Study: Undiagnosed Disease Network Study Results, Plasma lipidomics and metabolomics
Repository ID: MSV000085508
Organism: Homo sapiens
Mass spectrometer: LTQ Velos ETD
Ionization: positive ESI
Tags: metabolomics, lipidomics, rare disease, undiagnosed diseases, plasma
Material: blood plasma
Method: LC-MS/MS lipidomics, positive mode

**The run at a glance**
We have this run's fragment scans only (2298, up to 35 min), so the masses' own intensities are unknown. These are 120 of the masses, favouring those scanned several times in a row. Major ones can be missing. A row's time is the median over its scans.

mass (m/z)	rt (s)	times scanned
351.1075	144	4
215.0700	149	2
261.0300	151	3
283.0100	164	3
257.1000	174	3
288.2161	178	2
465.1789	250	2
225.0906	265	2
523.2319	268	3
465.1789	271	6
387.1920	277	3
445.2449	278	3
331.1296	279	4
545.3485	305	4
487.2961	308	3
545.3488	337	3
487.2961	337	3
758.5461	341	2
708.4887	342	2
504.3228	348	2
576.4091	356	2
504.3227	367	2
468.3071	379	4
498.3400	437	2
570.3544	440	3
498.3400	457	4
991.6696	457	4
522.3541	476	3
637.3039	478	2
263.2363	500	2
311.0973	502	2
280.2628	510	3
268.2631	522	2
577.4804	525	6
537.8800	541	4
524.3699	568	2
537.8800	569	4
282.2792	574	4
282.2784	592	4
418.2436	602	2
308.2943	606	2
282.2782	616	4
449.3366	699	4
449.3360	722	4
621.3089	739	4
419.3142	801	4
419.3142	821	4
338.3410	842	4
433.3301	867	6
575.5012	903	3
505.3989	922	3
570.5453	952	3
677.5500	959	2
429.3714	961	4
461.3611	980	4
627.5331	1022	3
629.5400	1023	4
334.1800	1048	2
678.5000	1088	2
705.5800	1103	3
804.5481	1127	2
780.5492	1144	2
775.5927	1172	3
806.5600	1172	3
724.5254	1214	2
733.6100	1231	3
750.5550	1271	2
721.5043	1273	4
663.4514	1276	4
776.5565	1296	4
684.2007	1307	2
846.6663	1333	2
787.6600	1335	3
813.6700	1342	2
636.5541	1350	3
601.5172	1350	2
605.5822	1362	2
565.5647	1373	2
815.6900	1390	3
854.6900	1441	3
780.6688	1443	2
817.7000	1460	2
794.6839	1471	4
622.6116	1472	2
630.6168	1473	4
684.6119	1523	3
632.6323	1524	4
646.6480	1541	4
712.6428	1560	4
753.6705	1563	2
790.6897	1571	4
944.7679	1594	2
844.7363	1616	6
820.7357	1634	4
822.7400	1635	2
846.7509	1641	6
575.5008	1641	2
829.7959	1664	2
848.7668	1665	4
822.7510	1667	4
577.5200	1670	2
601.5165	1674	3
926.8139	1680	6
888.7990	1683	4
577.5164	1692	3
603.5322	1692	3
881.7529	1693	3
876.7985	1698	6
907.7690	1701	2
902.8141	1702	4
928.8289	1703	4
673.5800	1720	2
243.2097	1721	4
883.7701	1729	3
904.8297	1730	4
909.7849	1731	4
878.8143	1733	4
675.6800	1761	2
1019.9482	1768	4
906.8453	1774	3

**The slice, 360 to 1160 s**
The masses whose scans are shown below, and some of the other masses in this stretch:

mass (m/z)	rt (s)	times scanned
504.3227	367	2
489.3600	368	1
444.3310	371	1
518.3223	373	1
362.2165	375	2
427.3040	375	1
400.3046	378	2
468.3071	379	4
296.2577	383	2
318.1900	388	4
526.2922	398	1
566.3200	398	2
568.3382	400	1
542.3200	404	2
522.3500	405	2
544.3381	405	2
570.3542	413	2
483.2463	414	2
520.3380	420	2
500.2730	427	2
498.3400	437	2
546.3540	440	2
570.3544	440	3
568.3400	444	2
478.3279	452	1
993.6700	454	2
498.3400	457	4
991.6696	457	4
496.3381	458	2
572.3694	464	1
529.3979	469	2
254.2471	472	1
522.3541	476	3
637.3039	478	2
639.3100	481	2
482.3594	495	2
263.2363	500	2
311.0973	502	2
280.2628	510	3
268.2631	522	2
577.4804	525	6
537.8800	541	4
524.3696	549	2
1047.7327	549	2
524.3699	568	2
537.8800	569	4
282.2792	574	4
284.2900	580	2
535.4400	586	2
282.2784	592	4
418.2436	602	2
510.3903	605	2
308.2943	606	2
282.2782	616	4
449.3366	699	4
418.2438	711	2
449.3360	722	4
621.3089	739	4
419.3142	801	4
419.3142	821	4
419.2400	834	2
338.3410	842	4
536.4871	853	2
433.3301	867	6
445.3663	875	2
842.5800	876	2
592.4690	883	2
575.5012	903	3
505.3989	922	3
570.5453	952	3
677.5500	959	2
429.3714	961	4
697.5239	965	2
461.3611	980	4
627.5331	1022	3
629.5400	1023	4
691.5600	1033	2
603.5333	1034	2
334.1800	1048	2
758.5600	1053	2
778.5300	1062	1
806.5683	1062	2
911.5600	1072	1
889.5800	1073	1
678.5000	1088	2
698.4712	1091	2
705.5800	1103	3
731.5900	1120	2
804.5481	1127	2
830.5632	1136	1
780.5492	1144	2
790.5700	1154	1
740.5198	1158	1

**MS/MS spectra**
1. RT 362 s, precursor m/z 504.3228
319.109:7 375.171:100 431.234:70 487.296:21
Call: Ion formula probably C29H47NO4P+. (p = 0.59).
Possible structures for C29H43O4P [M+NH4]+ (probability):
CC(C)(C)c1cc2c(c(C(C)(C)C)c1)OP(=O)(O)Oc1c(cc(C(C)(C)C)cc1C(C)(C)C)C2, p=47%
something else, p=53%
Peaks:
319.109 C17H20O4P+ (C12H27N lost)
375.171 C21H28O4P+ (C8H19N lost)
431.234 C25H36O4P+ (C4H11N lost)
487.296 C29H44O4P+ (NH3 lost)

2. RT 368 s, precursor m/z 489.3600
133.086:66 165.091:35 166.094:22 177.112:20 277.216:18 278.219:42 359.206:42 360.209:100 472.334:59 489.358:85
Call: The ion is C26H50NO7+. The selected precursor is its M+1 isotope peak.

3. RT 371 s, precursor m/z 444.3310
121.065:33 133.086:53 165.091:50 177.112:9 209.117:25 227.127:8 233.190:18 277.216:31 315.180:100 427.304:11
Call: [M+NH4]+ of C24H42O6, probably CC(C)(C)CC(C)(C)c1ccc(OCCOCCOCCOCCOCCO)cc1. (p = 0.71).
Possible structures for C24H42O6 [M+NH4]+ (probability):
CC(C)(C)CC(C)(C)c1ccc(OCCOCCOCCOCCOCCO)cc1, p=71%
CCCCCC(C)(C)c1ccc(OCCOCCOCCOCCOCCO)cc1, p=4%
something else, p=25%
Peaks:
121.065 C8H9O+
165.091 C10H13O2+
209.117 C12H17O3+
227.127 C12H19O4+
233.190 C16H25O+
315.180 C16H27O6+ (C8H19N lost)
427.304 C24H43O6+ (NH3 lost)

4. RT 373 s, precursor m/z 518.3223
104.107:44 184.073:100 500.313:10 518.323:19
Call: LPC 18:3, C26H48NO7P, [M+H]+; lysophosphatidylcholine by its class-specific fragments. Double-bond position and branching are not determined.
Peaks:
104.107 C5H14NO+
184.073 C5H15NO4P+
500.313 C26H47NO6P+ (H2O lost)
518.323 precursor

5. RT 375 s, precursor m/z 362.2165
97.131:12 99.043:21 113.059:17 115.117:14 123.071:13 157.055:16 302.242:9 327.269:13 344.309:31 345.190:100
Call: The ion is C17H32NO7+. This scan alone may not settle the call.

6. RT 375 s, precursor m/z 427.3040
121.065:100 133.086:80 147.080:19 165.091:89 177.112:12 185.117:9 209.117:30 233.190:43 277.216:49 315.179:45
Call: Appears at about the same time as scan 3, and the two masses fit one molecule, C24H42O6, as [M+NH4]+ there and [M+H]+ here. Tentatively CC(C)(C)CC(C)(C)c1ccc(OCCOCCOCCOCCOCCO)cc1 (C24H42O6, [M+H]+). (p = 0.69).
Possible structures for C24H42O6 [M+H]+ (probability):
CC(C)(C)CC(C)(C)c1ccc(OCCOCCOCCOCCOCCO)cc1, p=69%
CCCCCC(C)(C)c1ccc(OCCOCCOCCOCCOCCO)cc1, p=4%
something else, p=27%
Peaks:
121.065 C8H9O+
147.080 C10H11O+
165.091 C10H13O2+
185.117 C10H17O3+
209.117 C12H17O3+
233.190 C16H25O+ (C8H18O5 lost)
277.216 C18H29O2+ (C6H14O4 lost)
315.179 C16H27O6+ (C8H16 lost)

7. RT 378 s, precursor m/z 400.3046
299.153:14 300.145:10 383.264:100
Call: The ion is C22H42NO5+. This scan alone may not settle the call.

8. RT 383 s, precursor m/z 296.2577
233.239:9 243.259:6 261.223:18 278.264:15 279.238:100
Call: Ion formula probably C18H34NO2+. This scan alone may not settle the call. Much of the strong signal is not assigned to this ion.

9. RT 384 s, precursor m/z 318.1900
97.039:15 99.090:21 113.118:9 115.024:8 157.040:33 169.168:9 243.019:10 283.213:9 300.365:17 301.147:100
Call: The ion is C15H28NO6+. This scan alone may not settle the call. Much of the strong signal is not assigned to this ion.

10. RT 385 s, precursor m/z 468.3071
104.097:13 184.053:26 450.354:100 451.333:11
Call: Ion formula probably C22H47NO7P+. Much of the strong signal is not assigned to this ion.

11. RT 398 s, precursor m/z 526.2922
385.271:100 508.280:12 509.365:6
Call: lysophosphatidylethanolamine; LPE 22:6; C27H44NO7P; [M+H]+.
Peaks:
508.280 C27H43NO6P+ (H2O lost)

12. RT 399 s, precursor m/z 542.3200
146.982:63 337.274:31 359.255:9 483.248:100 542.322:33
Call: Ion C26H50NNaO7P+, likely [M+Na]+ of C26H50NO7P; structure open. (p = 0.96).
Peaks:
146.982 C2H5NaO4P+
337.274 C21H37O3+
359.255 C21H36NaO3+ (C5H14NO4P lost)
483.248 C23H41NaO7P+ (C3H9N lost)
542.322 precursor

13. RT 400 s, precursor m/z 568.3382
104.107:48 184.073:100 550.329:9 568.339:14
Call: Level 3: LPC 22:6 | C30H50NO7P | [M+H]+. The chain is known only by its carbons and double bonds.
Peaks:
104.107 C5H14NO+
184.073 C5H15NO4P+
550.329 C30H49NO6P+ (H2O lost)
568.339 precursor

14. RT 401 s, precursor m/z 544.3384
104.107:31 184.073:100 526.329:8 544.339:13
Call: lysophosphatidylcholine; LPC 20:4; C28H50NO7P; [M+H]+. Double-bond position and branching are not determined.
Peaks:
104.107 C5H14NO+
184.073 C5H15NO4P+
526.329 C28H49NO6P+ (H2O lost)
544.339 precursor

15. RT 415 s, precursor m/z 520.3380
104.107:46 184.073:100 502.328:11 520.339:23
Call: Lipid: LPC 18:2 (C26H50NO7P, [M+H]+). Double-bond position and branching are not determined.
Peaks:
104.107 C5H14NO+
184.073 C5H15NO4P+
502.328 C26H49NO6P+ (H2O lost)
520.339 precursor

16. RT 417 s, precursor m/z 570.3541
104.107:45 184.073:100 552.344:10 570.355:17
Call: [M+H]+ of LPC 22:5, C30H52NO7P (rule-based lipid annotation).
Peaks:
104.107 C5H14NO+
184.073 C5H15NO4P+
552.344 C30H51NO6P+ (H2O lost)
570.355 precursor

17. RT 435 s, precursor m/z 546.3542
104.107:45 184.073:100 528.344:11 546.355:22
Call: Fragments are those of a lysophosphatidylcholine. Mass fits LPC 20:3, C28H52NO7P, as [M+H]+. Double-bond position and branching are not determined.
Peaks:
104.107 C5H14NO+
184.073 C5H15NO4P+
528.344 C28H51NO6P+ (H2O lost)
546.355 precursor

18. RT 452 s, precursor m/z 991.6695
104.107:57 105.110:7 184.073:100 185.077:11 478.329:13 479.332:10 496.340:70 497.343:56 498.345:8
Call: The ion is C48H101N2O14P2+. (p = 0.98). Likely class: Glycerophospholipids.
Peaks:
104.107 C5H14NO+
184.073 C5H15NO4P+
497.343 C23H49N2O9+

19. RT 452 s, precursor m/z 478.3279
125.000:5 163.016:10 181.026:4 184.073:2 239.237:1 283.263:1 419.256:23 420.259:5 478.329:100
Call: The ion is C24H49NO6P+. (p = 0.99). Likely class: Glycerophospholipids.
Peaks:
125.000 C2H6O4P+
163.016 C5H8O4P+
181.026 C5H10O5P+
184.073 C5H15NO4P+
239.237 C16H31O+
283.263 C18H35O2+ (C6H14NO4P lost)
419.256 C21H40O6P+ (C3H9N lost)
478.329 precursor

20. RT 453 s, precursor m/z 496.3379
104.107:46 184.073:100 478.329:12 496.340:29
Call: Lipid: LPC 16:0 (C24H50NO7P, [M+H]+). Branching and the place of the chain on the backbone are not determined.
Peaks:
104.107 C5H14NO+
184.073 C5H15NO4P+
478.329 C24H49NO6P+ (H2O lost)
496.340 precursor

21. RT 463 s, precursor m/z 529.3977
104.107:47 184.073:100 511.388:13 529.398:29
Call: The ion is best explained as C32H53N2O4+.
Peaks:
104.107 C5H14NO+
511.388 C32H51N2O3+ (H2O lost)
529.398 precursor

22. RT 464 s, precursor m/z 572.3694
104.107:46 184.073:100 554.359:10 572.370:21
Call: Fragments are those of a lysophosphatidylcholine. Mass fits LPC 22:4, C30H54NO7P, as [M+H]+.
Peaks:
104.107 C5H14NO+
184.073 C5H15NO4P+
554.359 C30H53NO6P+ (H2O lost)
572.370 precursor

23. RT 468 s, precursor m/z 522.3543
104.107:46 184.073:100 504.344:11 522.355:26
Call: [M+H]+ of LPC 18:1, C26H52NO7P (rule-based lipid annotation). The chain is known only by its carbons and double bonds.
Peaks:
104.107 C5H14NO+
184.073 C5H15NO4P+
504.344 C26H51NO6P+ (H2O lost)
522.355 precursor

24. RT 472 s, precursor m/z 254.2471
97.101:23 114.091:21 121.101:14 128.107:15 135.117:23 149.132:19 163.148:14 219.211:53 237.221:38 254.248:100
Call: Ion C16H32NO+, likely [M+H]+ of C16H31NO; structure open. (p = 0.91).
Peaks:
97.101 C7H13+ (C9H19NO lost)
114.091 C6H12NO+ (C10H20 lost)
121.101 C9H13+
128.107 C7H14NO+ (C9H18 lost)
135.117 C10H15+
219.211 C16H27+ (H2O + NH3 lost)
237.221 C16H29O+ (NH3 lost)
254.248 precursor

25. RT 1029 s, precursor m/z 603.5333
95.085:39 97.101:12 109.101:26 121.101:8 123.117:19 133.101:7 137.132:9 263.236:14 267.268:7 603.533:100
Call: Ion C39H71O4+, likely [M+H-H2O]+ of C39H72O5; structure open. (p = 0.92).
Peaks:
95.085 C7H11+
97.101 C7H13+
109.101 C8H13+
121.101 C9H13+
123.117 C9H15+
133.101 C10H13+
137.132 C10H17+
263.236 C18H31O+
267.268 C18H35O+
603.533 precursor

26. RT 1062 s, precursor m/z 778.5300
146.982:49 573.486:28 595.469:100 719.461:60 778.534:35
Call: Ion formula probably C42H78NNaO8P+. (p = 0.51).
Peaks:
146.982 C2H5NaO4P+
573.486 C37H65O4+
719.461 C39H69NaO8P+ (C3H9N lost)
778.534 precursor

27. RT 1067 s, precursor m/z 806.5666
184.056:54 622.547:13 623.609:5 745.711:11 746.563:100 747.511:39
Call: Ion formula probably C46H81NO8P+. This scan alone may not settle the call.

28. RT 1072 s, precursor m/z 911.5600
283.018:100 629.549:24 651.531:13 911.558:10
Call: Lipid PI 38:3 (C47H85O13P, [M+Na]+); chains and positions are not fixed. (p = 0.96).
Peaks:
283.018 C6H13NaO9P+
629.549 C41H73O4+
911.558 precursor

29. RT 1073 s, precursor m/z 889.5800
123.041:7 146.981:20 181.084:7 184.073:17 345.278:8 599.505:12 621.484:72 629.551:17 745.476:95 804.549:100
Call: Elutes with scan 28, and together they fit one molecule, C47H85O13P, as [M+Na]+ there and [M+H]+ here. Tentatively the lipid PI 38:3 (C47H85O13P, [M+H]+). This scan alone may not settle the call. (p = 0.69).
Peaks:
345.278 C23H37O2+
621.484 C34H70O7P+
629.551 C41H73O4+
804.549 C43H81O11P+•

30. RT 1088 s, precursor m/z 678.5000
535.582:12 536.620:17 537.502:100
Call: Likely inorganic or metal-containing ion. (p = 0.80)

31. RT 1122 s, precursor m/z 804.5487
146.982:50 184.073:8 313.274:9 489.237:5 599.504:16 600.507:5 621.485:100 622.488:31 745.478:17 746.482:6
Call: Ion C44H80NNaO8P+, likely [M+Na]+ of C44H80NO8P; structure open. (p = 0.94). Likely class: Glycerophospholipids.
Peaks:
146.982 C2H5NaO4P+
313.274 C19H37O3+
489.237 C25H39NaO6P+
599.504 C39H67O4+
745.478 C41H71NaO8P+ (C3H9N lost)

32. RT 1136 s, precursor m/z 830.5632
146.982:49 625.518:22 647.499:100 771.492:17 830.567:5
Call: Ion C46H82NNaO8P+, likely [M+Na]+ of C46H82NO8P; structure open. (p = 0.78).
Peaks:
146.982 C2H5NaO4P+
625.518 C41H69O4+
771.492 C43H73NaO8P+ (C3H9N lost)
830.567 precursor

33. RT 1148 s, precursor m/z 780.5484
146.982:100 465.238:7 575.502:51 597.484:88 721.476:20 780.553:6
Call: Ion C42H80NNaO8P+, likely [M+Na]+ of C42H80NO8P; structure open. (p = 0.83). Likely class: Glycerophospholipids.
Peaks:
146.982 C2H5NaO4P+
465.238 C23H39NaO6P+
575.502 C37H67O4+
721.476 C39H71NaO8P+ (C3H9N lost)
780.553 precursor

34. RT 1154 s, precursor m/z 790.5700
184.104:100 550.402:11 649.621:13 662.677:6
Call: Ion formula probably C46H81NO7P+. This scan alone may not settle the call. Much of the strong signal is not assigned to this ion.

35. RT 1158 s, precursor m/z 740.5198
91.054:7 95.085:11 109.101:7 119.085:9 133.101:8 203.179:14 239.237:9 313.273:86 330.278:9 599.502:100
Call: The ion is C41H75NO8P+. (p = 1.00).
Peaks:
91.054 C7H7+
95.085 C7H11+
109.101 C8H13+
119.085 C9H11+
133.101 C10H13+
203.179 C15H23+
239.237 C16H31O+
313.273 C19H37O3+
330.278 C22H36NO+
599.502 C39H67O4+ (C2H8NO4P lost)

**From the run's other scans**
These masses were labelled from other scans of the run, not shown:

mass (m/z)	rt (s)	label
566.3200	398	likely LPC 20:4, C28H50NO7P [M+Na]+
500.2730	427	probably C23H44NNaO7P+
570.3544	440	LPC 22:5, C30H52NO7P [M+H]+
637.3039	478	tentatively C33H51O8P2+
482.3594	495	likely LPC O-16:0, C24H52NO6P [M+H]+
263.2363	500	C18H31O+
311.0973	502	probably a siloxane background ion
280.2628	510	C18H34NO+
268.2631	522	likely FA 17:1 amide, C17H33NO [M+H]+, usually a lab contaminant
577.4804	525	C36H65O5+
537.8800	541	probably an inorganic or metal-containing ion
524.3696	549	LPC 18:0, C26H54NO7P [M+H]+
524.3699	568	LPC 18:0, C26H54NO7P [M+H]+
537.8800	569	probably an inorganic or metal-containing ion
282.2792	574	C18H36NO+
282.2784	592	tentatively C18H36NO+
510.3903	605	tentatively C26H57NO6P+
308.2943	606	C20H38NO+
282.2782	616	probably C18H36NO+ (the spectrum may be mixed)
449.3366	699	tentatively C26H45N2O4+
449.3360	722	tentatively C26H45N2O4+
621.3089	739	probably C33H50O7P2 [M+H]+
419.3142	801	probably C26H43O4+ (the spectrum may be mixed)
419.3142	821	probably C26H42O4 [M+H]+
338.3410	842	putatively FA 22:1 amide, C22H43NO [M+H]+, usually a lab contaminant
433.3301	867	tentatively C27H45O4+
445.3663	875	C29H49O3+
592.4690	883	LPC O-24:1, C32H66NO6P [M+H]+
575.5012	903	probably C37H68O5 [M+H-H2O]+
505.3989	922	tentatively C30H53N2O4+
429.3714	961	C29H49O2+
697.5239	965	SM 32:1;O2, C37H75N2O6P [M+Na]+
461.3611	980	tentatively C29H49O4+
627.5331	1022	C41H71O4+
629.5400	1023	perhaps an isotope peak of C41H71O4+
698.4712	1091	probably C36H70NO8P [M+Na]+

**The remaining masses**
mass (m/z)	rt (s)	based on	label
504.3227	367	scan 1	tentatively C29H47NO4P+
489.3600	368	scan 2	perhaps an isotope peak of C26H50NO7+
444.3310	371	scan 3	likely CC(C)(C)CC(C)(C)c1ccc(OCCOCCOCCOCCOCCO)cc1, C24H42O6 [M+NH4]+, usually a lab contaminant
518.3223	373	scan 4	LPC 18:3, C26H48NO7P [M+H]+
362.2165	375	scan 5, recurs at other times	probably C17H32NO7+ (perhaps background, or a peak's tail)
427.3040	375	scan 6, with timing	probably [M+H]+ of the molecule that gives 444.3310 (likely CC(C)(C)CC(C)(C)c1ccc(OCCOCCOCCOCCOCCO)cc1), usually a lab contaminant
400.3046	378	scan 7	probably C22H42NO5+
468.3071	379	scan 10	tentatively C22H47NO7P+ (the spectrum may be mixed)
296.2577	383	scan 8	tentatively C18H34NO2+ (the spectrum may be mixed)
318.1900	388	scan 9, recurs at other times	probably C15H28NO6+ (the spectrum may be mixed) (perhaps background, or a peak's tail)
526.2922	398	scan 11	LPE 22:6, C27H44NO7P [M+H]+
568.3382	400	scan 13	LPC 22:6, C30H50NO7P [M+H]+
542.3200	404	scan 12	probably C26H50NO7P [M+Na]+
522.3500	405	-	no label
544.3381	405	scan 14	LPC 20:4, C28H50NO7P [M+H]+
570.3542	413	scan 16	LPC 22:5, C30H52NO7P [M+H]+
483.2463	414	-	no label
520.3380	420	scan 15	LPC 18:2, C26H50NO7P [M+H]+
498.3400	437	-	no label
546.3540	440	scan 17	LPC 20:3, C28H52NO7P [M+H]+
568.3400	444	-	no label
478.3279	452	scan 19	C24H49NO6P+
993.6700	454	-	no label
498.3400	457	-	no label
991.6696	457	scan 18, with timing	probably [2M+H]+ of the molecule that gives 496.3381 (LPC 16:0)
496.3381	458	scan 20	LPC 16:0, C24H50NO7P [M+H]+
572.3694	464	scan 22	LPC 22:4, C30H54NO7P [M+H]+
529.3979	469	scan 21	C32H53N2O4+
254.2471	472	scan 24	probably C16H31NO [M+H]+
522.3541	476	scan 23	LPC 18:1, C26H52NO7P [M+H]+
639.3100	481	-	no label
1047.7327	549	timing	probably [2M+H]+ of the molecule that gives 524.3696 (LPC 18:0)
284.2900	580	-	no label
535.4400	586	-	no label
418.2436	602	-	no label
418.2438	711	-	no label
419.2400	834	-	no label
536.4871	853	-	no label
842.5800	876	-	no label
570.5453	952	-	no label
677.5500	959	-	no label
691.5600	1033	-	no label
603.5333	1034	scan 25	probably C39H72O5 [M+H-H2O]+
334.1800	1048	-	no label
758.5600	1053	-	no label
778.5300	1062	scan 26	tentatively C42H78NNaO8P+
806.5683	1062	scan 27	tentatively C46H81NO8P+
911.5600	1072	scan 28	PI 38:3, C47H85O13P [M+Na]+
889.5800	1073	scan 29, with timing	probably [M+H]+ of the molecule that gives 911.5600 (PI 38:3)
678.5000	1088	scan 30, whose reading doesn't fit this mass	no label
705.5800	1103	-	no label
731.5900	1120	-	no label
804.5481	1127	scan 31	probably C44H80NO8P [M+Na]+
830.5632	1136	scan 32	probably C46H82NO8P [M+Na]+
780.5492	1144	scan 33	probably C42H80NO8P [M+Na]+
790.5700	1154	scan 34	tentatively C46H81NO7P+ (the spectrum may be mixed)
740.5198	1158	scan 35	C41H75NO8P+

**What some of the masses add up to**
- At 371 s, 2 masses probably come from one molecule, likely CC(C)(C)CC(C)(C)c1ccc(OCCOCCOCCOCCOCCO)cc1 (C24H42O6), usually a lab contaminant: 444.3310 [M+NH4]+ and 427.3040 [M+H]+.
- At 458 s, 2 masses probably come from one molecule, LPC 16:0 (C24H50NO7P): 496.3381 [M+H]+ and 991.6696 [2M+H]+.
- At 549 s, 2 masses probably come from one molecule, LPC 18:0 (C26H54NO7P): 524.3696 [M+H]+ and 1047.7327 [2M+H]+.
- At 1072 s, 2 masses probably come from one molecule, PI 38:3 (C47H85O13P): 911.5600 [M+Na]+ and 889.5800 [M+H]+.